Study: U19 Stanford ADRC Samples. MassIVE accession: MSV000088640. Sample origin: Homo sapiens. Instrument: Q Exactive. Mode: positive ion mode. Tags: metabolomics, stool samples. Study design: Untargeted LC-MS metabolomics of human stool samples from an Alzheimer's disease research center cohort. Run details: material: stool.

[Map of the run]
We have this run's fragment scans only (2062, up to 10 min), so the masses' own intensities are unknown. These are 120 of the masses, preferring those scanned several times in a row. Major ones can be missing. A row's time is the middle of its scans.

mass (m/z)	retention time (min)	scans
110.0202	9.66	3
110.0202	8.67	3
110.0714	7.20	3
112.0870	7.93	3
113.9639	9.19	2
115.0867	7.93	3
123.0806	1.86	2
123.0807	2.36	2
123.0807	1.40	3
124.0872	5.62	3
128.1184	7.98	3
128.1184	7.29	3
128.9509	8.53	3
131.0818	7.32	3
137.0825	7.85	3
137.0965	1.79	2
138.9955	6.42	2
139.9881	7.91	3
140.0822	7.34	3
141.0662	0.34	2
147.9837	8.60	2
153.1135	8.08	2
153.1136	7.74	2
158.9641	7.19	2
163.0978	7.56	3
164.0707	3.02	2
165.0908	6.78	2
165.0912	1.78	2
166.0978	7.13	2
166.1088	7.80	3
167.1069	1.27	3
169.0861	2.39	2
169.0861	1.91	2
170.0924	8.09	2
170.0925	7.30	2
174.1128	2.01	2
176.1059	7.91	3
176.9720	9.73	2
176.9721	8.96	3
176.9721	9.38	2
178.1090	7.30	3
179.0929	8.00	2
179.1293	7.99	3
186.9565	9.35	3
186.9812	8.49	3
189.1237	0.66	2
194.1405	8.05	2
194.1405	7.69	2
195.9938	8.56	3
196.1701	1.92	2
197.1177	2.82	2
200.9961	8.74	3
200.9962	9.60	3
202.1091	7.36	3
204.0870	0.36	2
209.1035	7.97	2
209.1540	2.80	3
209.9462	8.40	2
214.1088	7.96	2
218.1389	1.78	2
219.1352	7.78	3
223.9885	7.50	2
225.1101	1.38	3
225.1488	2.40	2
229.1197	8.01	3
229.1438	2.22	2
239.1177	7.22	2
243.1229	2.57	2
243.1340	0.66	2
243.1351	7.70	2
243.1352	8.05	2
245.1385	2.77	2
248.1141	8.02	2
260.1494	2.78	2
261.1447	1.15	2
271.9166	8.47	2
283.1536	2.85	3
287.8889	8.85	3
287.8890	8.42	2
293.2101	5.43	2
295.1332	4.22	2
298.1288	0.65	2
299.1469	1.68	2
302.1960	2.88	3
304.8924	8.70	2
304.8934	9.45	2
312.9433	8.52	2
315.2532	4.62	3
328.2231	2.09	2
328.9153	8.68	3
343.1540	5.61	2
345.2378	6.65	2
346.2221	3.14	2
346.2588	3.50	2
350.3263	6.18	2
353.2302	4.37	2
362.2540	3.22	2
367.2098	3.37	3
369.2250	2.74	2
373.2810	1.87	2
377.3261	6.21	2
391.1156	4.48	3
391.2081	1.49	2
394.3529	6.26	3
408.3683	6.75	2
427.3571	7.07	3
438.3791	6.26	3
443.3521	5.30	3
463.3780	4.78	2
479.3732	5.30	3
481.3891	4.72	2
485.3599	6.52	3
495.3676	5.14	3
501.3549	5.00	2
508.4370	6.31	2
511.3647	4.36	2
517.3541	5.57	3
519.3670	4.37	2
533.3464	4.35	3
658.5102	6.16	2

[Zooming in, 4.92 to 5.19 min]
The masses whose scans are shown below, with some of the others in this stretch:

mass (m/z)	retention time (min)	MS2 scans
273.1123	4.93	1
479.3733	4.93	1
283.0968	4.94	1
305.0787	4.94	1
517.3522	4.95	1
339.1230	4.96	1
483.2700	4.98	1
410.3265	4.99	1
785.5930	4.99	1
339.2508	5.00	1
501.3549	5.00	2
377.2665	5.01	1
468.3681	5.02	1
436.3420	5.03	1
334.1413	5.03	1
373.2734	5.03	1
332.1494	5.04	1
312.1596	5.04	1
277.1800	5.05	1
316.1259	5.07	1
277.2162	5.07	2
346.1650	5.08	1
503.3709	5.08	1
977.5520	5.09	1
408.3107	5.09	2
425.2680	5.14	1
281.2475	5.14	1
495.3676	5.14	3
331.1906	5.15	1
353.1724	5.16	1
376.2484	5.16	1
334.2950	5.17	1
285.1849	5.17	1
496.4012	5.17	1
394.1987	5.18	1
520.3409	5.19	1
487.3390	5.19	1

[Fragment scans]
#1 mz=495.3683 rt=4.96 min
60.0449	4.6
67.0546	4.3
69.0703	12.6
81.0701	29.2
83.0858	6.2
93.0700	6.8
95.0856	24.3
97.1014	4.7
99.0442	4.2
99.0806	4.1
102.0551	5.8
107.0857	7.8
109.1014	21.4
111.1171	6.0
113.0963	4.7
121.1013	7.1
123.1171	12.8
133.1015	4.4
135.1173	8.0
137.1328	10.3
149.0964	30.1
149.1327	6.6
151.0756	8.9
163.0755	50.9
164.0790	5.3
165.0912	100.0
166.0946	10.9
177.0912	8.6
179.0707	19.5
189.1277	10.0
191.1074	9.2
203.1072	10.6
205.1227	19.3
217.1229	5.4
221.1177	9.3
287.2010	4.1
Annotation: Likely formula C29H50O6 ([M+H]+, ion C29H51O6+).
Peak formulas, by exact mass: 67.0546: C5H7+ | 69.0703: C5H9+ | 81.0701: C6H9+ | 83.0858: C6H11+ | 93.0700: C7H9+ | 95.0856: C7H11+ | 97.1014: C7H13+ | 99.0442: C5H7O2+ | 99.0806: C6H11O+ | 107.0857: C8H11+ | 109.1014: C8H13+ | 111.1171: C8H15+ | 113.0963: C7H13O+ | 121.1013: C9H13+ | 123.1171: C9H15+ | 133.1015: C10H13+ | 135.1173: C10H15+ | 137.1328: C10H17+ | 149.0964: C10H13O+ | 149.1327: C11H17+ | 151.0756: C9H11O2+ | 163.0755: C10H11O2+ | 165.0912: C10H13O2+ | 177.0912: C11H13O2+ | 179.0707: C10H11O3+ | 189.1277: C13H17O+ | 191.1074: C12H15O2+ | 203.1072: C13H15O2+ | 205.1227: C13H17O2+ | 217.1229: C14H17O2+ | 221.1177: C13H17O3+

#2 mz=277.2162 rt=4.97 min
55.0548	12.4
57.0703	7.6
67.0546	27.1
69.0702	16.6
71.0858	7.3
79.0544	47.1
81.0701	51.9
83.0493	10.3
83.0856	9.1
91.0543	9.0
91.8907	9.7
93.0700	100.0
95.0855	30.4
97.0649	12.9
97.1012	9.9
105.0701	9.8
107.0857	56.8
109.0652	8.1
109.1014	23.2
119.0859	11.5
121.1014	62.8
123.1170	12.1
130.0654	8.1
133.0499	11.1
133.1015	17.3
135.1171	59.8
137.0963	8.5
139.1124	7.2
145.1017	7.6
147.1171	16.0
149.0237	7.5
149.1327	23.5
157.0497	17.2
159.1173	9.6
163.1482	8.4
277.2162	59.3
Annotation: Ion formula C18H29O2+; adduct and structure open.
Peak formulas, by exact mass: 55.0548: C4H7+ | 57.0703: C4H9+ | 67.0546: C5H7+ | 69.0702: C5H9+ | 71.0858: C5H11+ | 79.0544: C6H7+ | 81.0701: C6H9+ | 83.0493: C5H7O+ | 83.0856: C6H11+ | 91.0543: C7H7+ | 93.0700: C7H9+ | 95.0855: C7H11+ | 97.0649: C6H9O+ | 97.1012: C7H13+ | 105.0701: C8H9+ | 107.0857: C8H11+ | 109.0652: C7H9O+ | 109.1014: C8H13+ | 119.0859: C9H11+ | 121.1014: C9H13+ | 123.1170: C9H15+ | 133.1015: C10H13+ | 135.1171: C10H15+ | 137.0963: C9H13O+ | 139.1124: C9H15O+ | 145.1017: C11H13+ | 147.1171: C11H15+ | 149.1327: C11H17+ | 159.1173: C12H15+ | 163.1482: C12H19+ | 277.2162: precursor

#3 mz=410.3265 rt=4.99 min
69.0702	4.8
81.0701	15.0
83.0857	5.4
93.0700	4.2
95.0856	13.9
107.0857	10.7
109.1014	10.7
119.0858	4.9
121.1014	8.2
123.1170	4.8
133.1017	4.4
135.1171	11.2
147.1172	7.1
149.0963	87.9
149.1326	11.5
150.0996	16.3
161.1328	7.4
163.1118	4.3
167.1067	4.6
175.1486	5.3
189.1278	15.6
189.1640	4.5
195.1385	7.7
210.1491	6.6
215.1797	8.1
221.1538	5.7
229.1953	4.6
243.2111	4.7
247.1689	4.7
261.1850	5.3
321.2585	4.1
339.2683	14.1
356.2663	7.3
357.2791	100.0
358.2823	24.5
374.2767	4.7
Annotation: C24H40O4, [M+NH4]+: ChenoDeoxyCholic acid or an isomer (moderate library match). C1CC2C3C(O)CC4CC(O)CCC4(C)C3CCC2(C)C1C(C)CCC(=O)O The isomer Deoxycholic acid (CC(CCC(=O)O)C1CCC2C3CCC4CC(O)CCC4(C)C3CC(O)C12C) fits about as well.
Peak formulas, by exact mass: 69.0702: C5H9+ | 81.0701: C6H9+ | 83.0857: C6H11+ | 93.0700: C7H9+ | 95.0856: C7H11+ | 107.0857: C8H11+ | 109.1014: C8H13+ | 119.0858: C9H11+ | 121.1014: C9H13+ | 123.1170: C9H15+ | 133.1017: C10H13+ | 135.1171: C10H15+ | 147.1172: C11H15+ | 149.1326: C11H17+ | 161.1328: C12H17+ | 175.1486: C13H19+ | 189.1640: C14H21+ | 195.1385: C12H19O2+ | 215.1797: C16H23+ | 221.1538: C14H21O2+ | 321.2585: C24H33+ | 339.2683: C24H35O+ | 357.2791: C24H37O2+

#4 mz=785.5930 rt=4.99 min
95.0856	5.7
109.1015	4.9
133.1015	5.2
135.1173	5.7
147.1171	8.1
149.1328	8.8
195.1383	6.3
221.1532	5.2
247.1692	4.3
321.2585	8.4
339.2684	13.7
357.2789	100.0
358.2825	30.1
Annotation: Appears at about the same time as scan 3, and the two masses fit one molecule, C24H40O4, as [M+NH4]+ there and [2M+H]+ here. So this ion is probably C48H81O8+.
Peak formulas, by exact mass: 95.0856: C7H11+ | 109.1015: C8H13+ | 133.1015: C10H13+ | 135.1173: C10H15+ | 147.1171: C11H15+ | 149.1328: C11H17+ | 195.1383: C12H19O2+ | 221.1532: C14H21O2+ | 247.1692: C16H23O2+ | 321.2585: C24H33+ | 339.2684: C24H35O+ | 357.2789: C24H37O2+

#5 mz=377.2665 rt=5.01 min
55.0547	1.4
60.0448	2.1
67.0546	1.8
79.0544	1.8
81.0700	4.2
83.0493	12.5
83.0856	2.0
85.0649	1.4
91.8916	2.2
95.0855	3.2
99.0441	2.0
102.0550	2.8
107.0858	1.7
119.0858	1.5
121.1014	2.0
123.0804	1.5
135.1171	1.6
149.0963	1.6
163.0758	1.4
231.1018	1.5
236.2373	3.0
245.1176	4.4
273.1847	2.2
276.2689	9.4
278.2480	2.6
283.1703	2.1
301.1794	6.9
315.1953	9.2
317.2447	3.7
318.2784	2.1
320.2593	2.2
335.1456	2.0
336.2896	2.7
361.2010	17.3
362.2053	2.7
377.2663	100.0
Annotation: Ion formula C21H38NaO4+; adduct and structure open. This ion alone may not settle the call.

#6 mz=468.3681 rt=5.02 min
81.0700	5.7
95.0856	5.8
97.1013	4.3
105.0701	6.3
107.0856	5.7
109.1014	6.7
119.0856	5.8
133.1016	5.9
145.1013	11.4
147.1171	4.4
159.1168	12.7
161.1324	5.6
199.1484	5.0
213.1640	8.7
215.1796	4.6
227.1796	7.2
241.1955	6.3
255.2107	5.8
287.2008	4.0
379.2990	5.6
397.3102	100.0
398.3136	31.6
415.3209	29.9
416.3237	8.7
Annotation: Neutral formula C27H46O5 ([M+NH4]+); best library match trihydroxycholestanoic acid, SMILES CC(CCCC(C)C1CCC2C3C(O)CC4CC(O)CCC4(C)C3CC(O)C12C)C(=O)O.
Peak formulas, by exact mass: 81.0700: C6H9+ | 95.0856: C7H11+ | 97.1013: C7H13+ | 105.0701: C8H9+ | 107.0856: C8H11+ | 109.1014: C8H13+ | 119.0856: C9H11+ | 133.1016: C10H13+ | 145.1013: C11H13+ | 147.1171: C11H15+ | 159.1168: C12H15+ | 161.1324: C12H17+ | 199.1484: C15H19+ | 213.1640: C16H21+ | 215.1796: C16H23+ | 227.1796: C17H23+ | 241.1955: C18H25+ | 255.2107: C19H27+ | 379.2990: C27H39O+ | 397.3102: C27H41O2+ | 415.3209: C27H43O3+

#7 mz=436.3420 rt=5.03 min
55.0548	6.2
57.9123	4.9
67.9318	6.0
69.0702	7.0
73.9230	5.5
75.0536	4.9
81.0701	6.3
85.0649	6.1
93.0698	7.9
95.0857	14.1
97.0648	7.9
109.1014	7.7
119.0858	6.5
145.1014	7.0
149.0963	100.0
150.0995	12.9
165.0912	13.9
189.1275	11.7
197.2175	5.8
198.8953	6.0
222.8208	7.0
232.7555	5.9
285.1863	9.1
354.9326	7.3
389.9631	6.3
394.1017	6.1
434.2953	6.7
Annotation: Best ion formula, uncertain: C26H46NO4+.
Candidates, with the chance of each: 22% Maxacalcitol, C=C1C(=CC=C2CCCC3(C)C2CCC3C(C)OCCC(C)(C)O)CC(O)CC1O as [M+NH4]+ | 7% 6-(2-oxohexadecanoylamino)deca-2,4-dienoic acid, CCCCCCCCCCCCCCC(=O)C(=O)NC(C=CC=CC(=O)O)CCCC as [M+H]+ | 71% none of these
Peak formulas, by exact mass: 55.0548: C4H7+ | 69.0702: C5H9+ | 81.0701: C6H9+ | 85.0649: C5H9O+ | 93.0698: C7H9+ | 95.0857: C7H11+ | 97.0648: C6H9O+ | 109.1014: C8H13+ | 119.0858: C9H11+ | 145.1014: C11H13+ | 149.0963: C10H13O+ | 165.0912: C10H13O2+ | 189.1275: C13H17O+

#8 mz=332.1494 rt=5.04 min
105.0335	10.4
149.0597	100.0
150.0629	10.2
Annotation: [M+NH4]+ of C18H18O5: Diethylene glycol dibenzoate, O=C(OCCOCCOC(=O)c1ccccc1)c1ccccc1.
Candidates for C18H18O5 [M+NH4]+, with the chance of each: 97% Diethylene glycol dibenzoate, O=C(OCCOCCOC(=O)c1ccccc1)c1ccccc1 | 3% none of these
Peak formulas, by exact mass: 105.0335: C7H5O+ benzoyl | 149.0597: C9H9O2+ (*CCOC(=O)c1ccccc1)

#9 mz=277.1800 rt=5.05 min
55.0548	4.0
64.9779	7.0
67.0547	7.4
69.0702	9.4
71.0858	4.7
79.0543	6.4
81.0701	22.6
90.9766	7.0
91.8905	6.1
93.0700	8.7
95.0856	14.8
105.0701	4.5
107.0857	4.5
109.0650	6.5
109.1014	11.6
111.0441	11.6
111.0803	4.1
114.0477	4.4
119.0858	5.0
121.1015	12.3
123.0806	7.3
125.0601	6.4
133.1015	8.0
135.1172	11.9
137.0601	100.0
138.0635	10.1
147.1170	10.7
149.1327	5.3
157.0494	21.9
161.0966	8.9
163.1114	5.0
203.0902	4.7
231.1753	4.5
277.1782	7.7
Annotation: Ion formula C17H25O3+; adduct and structure open.
Peak formulas, by exact mass: 55.0548: C4H7+ | 67.0547: C5H7+ | 69.0702: C5H9+ | 71.0858: C5H11+ | 79.0543: C6H7+ | 81.0701: C6H9+ | 93.0700: C7H9+ | 95.0856: C7H11+ | 105.0701: C8H9+ | 107.0857: C8H11+ | 109.0650: C7H9O+ | 109.1014: C8H13+ | 111.0441: C6H7O2+ | 111.0803: C7H11O+ | 119.0858: C9H11+ | 121.1015: C9H13+ | 123.0806: C8H11O+ | 125.0601: C7H9O2+ | 133.1015: C10H13+ | 135.1172: C10H15+ | 137.0601: C8H9O2+ | 147.1170: C11H15+ | 149.1327: C11H17+ | 161.0966: C11H13O+ | 163.1114: C11H15O+ | 231.1753: C16H23O+ | 277.1782: precursor

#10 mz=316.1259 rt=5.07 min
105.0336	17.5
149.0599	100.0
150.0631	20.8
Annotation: Best ion formula, uncertain: C18H19O5+. The selected precursor is its M+1 isotope peak.

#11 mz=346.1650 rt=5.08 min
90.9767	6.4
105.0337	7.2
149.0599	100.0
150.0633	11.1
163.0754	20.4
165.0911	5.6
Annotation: Likely formula C19H20O5 ([M+NH4]+, ion C19H24NO5+).
Candidates for C19H20O5 [M+NH4]+, with the chance of each: 29% 3-(2-benzoyloxyethoxy)propyl benzoate, O=C(OCCCOCCOC(=O)c1ccccc1)c1ccccc1 | 20% 2-(2-benzoyloxypropoxy)ethyl benzoate, CC(COCCOC(=O)c1ccccc1)OC(=O)c1ccccc1 | 6% 2-(1-benzoyloxypropan-2-yloxy)ethyl benzoate, CC(COC(=O)c1ccccc1)OCCOC(=O)c1ccccc1 | 45% none of these
Peak formulas, by exact mass: 105.0337: C7H5O+ | 149.0599: C9H9O2+ | 163.0754: C10H11O2+ | 165.0911: C10H13O2+

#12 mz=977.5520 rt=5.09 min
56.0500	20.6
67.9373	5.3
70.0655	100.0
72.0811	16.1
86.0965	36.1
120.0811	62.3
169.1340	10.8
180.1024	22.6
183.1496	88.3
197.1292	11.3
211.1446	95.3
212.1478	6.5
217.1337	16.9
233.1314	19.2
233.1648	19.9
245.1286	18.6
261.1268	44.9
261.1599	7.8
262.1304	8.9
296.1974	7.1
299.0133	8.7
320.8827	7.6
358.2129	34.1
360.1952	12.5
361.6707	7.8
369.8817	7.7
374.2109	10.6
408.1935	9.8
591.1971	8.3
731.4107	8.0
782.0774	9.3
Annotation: Likely formula C51H76N8O9S ([M+H]+, ion C51H77N8O9S+).
Candidates for C51H76N8O9S [M+H]+, with the chance of each: 19% Cyclolinopeptide E, CCC(C)C1NC(=O)C(Cc2ccccc2)NC(=O)C(C(C)CC)NC(=O)C2CCCN2C(=O)C(Cc2ccccc2)NC(=O)C(C(C)C)NC(=O)C(C(C)CC)NC(=O)C(CC[S+](C)[O-])NC1=O | 19% CCC(C)C1N=C(O)C(Cc2ccccc2)N=C(O)C(CC(C)C)N=C(O)C2CCCN2C(=O)C(Cc2ccccc2)N=C(O)C(C(C)C)N=C(O)C(CC(C)C)N=C(O)C(CC[S+](C)[O-])N=C1O | 62% none of these
Peak formulas, by exact mass: 56.0500: C3H6N+ | 70.0655: C4H8N+ | 72.0811: C4H10N+ | 86.0965: C5H12N+ | 120.0811: C8H10N+ | 169.1340: C9H17N2O+ | 183.1496: C10H19N2O+ | 217.1337: C13H17N2O+ | 233.1314: C10H21N2O2S+ | 233.1648: C14H21N2O+ | 296.1974: C15H26N3O3+ | 360.1952: C16H30N3O4S+

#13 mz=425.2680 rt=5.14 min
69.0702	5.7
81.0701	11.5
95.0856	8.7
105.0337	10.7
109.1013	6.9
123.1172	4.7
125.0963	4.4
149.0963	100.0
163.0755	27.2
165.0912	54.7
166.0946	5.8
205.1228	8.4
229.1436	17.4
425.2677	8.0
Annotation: By mass alone: 149.0963 C10H13O+, 109.1013 C8H13+, 95.0856 C7H11+, 81.0701 C6H9+, 69.0702 C5H9+. Candidate ion formulas, none certain: C27H37O4+, score 0.45.

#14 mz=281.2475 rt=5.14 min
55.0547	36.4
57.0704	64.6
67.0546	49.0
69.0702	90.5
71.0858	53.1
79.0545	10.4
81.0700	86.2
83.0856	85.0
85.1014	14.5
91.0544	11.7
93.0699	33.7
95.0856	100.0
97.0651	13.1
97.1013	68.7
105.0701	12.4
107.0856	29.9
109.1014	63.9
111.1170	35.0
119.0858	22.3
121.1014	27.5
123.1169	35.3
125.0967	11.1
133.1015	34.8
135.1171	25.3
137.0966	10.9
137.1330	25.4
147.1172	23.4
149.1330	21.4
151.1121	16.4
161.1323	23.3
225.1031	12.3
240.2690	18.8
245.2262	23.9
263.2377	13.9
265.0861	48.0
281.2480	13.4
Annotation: Ion formula C18H33O2+; adduct and structure open.
Peak formulas, by exact mass: 55.0547: C4H7+ | 57.0704: C4H9+ | 67.0546: C5H7+ | 69.0702: C5H9+ | 71.0858: C5H11+ | 79.0545: C6H7+ | 81.0700: C6H9+ | 83.0856: C6H11+ | 85.1014: C6H13+ | 91.0544: C7H7+ | 93.0699: C7H9+ | 95.0856: C7H11+ | 97.0651: C6H9O+ | 97.1013: C7H13+ | 105.0701: C8H9+ | 107.0856: C8H11+ | 109.1014: C8H13+ | 111.1170: C8H15+ | 119.0858: C9H11+ | 121.1014: C9H13+ | 123.1169: C9H15+ | 125.0967: C8H13O+ | 133.1015: C10H13+ | 135.1171: C10H15+ | 137.0966: C9H13O+ | 137.1330: C10H17+ | 147.1172: C11H15+ | 149.1330: C11H17+ | 151.1121: C10H15O+ | 245.2262: C18H29+ | 263.2377: C18H31O+ | 281.2480: precursor

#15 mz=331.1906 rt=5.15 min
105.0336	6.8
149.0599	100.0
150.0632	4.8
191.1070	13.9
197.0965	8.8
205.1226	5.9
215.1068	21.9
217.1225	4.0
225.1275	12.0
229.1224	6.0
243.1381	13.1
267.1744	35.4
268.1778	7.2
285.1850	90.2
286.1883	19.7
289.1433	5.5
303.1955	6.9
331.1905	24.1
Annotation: Ion formula C20H27O4+; adduct and structure open.
Peak formulas, by exact mass: 105.0336: C7H5O+ | 149.0599: C9H9O2+ | 191.1070: C12H15O2+ | 197.0965: C14H13O+ | 205.1226: C13H17O2+ | 215.1068: C14H15O2+ | 217.1225: C14H17O2+ | 225.1275: C16H17O+ | 229.1224: C15H17O2+ | 243.1381: C16H19O2+ | 267.1744: C19H23O+ | 285.1850: C19H25O2+ | 289.1433: C17H21O4+ | 303.1955: C19H27O3+ | 331.1905: precursor

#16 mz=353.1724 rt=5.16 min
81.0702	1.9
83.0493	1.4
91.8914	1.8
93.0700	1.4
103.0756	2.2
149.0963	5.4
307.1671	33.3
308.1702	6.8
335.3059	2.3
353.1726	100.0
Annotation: Likely formula C20H26O4 ([M+Na]+, ion C20H26NaO4+). This scan alone may not settle the call.
Peak formulas, by exact mass: 81.0702: C6H9+ | 83.0493: C5H7O+ | 93.0700: C7H9+ | 103.0756: C5H11O2+ | 149.0963: C10H13O+ | 307.1671: C19H24NaO2+ | 353.1726: precursor

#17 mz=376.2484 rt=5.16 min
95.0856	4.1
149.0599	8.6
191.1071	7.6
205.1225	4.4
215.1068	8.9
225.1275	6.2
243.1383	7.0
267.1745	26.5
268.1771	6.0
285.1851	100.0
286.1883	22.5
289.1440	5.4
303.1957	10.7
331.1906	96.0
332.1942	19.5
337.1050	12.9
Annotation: Likely formula C22H30O4 ([M+NH4]+, ion C22H34NO4+).
Peak formulas, by exact mass: 95.0856: C7H11+ | 149.0599: C9H9O2+ | 191.1071: C12H15O2+ | 205.1225: C13H17O2+ | 215.1068: C14H15O2+ | 243.1383: C16H19O2+ | 267.1745: C19H23O+ | 285.1851: C19H25O2+ | 289.1440: C17H21O4+ | 303.1957: C19H27O3+ | 331.1906: C20H27O4+

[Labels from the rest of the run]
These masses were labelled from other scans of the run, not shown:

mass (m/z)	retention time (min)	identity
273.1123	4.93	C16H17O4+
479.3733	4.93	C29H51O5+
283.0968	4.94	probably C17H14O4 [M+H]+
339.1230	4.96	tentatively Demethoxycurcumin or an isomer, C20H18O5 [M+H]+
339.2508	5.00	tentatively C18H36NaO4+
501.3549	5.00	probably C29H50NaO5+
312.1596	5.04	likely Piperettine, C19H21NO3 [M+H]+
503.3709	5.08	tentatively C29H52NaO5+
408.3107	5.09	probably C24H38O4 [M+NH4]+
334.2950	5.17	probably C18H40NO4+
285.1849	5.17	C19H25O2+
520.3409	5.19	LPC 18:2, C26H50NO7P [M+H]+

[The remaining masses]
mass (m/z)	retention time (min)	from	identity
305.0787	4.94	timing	probably [M+Na]+ of the molecule that gives 283.0968 (C17H14O4)
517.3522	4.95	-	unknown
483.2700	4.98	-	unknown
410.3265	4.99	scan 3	tentatively ChenoDeoxyCholic acid or an isomer, C24H40O4 [M+NH4]+
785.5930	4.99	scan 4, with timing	probably [2M+H]+ of the molecule that gives 410.3265 (tentatively ChenoDeoxyCholic acid or an isomer)
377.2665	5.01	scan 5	probably C21H38NaO4+
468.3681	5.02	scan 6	putatively trihydroxycholestanoic acid, C27H46O5 [M+NH4]+
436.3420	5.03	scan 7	tentatively C26H46NO4+
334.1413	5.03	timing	probably [M+Na]+ of the molecule that gives 312.1596 (likely Piperettine)
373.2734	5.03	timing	probably [M+H-H2O]+ of the molecule that gives 408.3107 (C24H38O4)
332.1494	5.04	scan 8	Diethylene glycol dibenzoate, C18H18O5 [M+NH4]+, usually a lab contaminant
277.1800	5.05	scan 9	C17H25O3+
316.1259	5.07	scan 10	perhaps an isotope peak of C18H19O5+
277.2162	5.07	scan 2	C18H29O2+
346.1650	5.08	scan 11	probably C19H20O5 [M+NH4]+
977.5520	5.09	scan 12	probably C51H76N8O9S [M+H]+
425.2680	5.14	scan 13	unknown
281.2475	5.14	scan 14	C18H33O2+
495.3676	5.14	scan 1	probably C29H50O6 [M+H]+
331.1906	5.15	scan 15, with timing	probably [M+H]+ of the molecule that gives 353.1724 (C20H26O4)
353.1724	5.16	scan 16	probably C20H26O4 [M+Na]+
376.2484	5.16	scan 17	probably C22H30O4 [M+NH4]+
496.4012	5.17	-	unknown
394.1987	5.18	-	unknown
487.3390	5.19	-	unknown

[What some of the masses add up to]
- At 4.94 min, 2 masses probably come from one molecule, C17H14O4: 283.0968 [M+H]+ and 305.0787 [M+Na]+.
- At 4.99 min, 2 masses probably come from one molecule, tentatively ChenoDeoxyCholic acid or an isomer (C24H40O4): 410.3265 [M+NH4]+ and 785.5930 [2M+H]+.
- At 5.04 min, 2 masses probably come from one molecule, likely Piperettine (C19H21NO3): 312.1596 [M+H]+ and 334.1413 [M+Na]+.
- At 5.09 min, 2 masses probably come from one molecule, C24H38O4: 408.3107 [M+NH4]+ and 373.2734 [M+H-H2O]+.
- At 5.16 min, 2 masses probably come from one molecule, C20H26O4: 353.1724 [M+Na]+ and 331.1906 [M+H]+.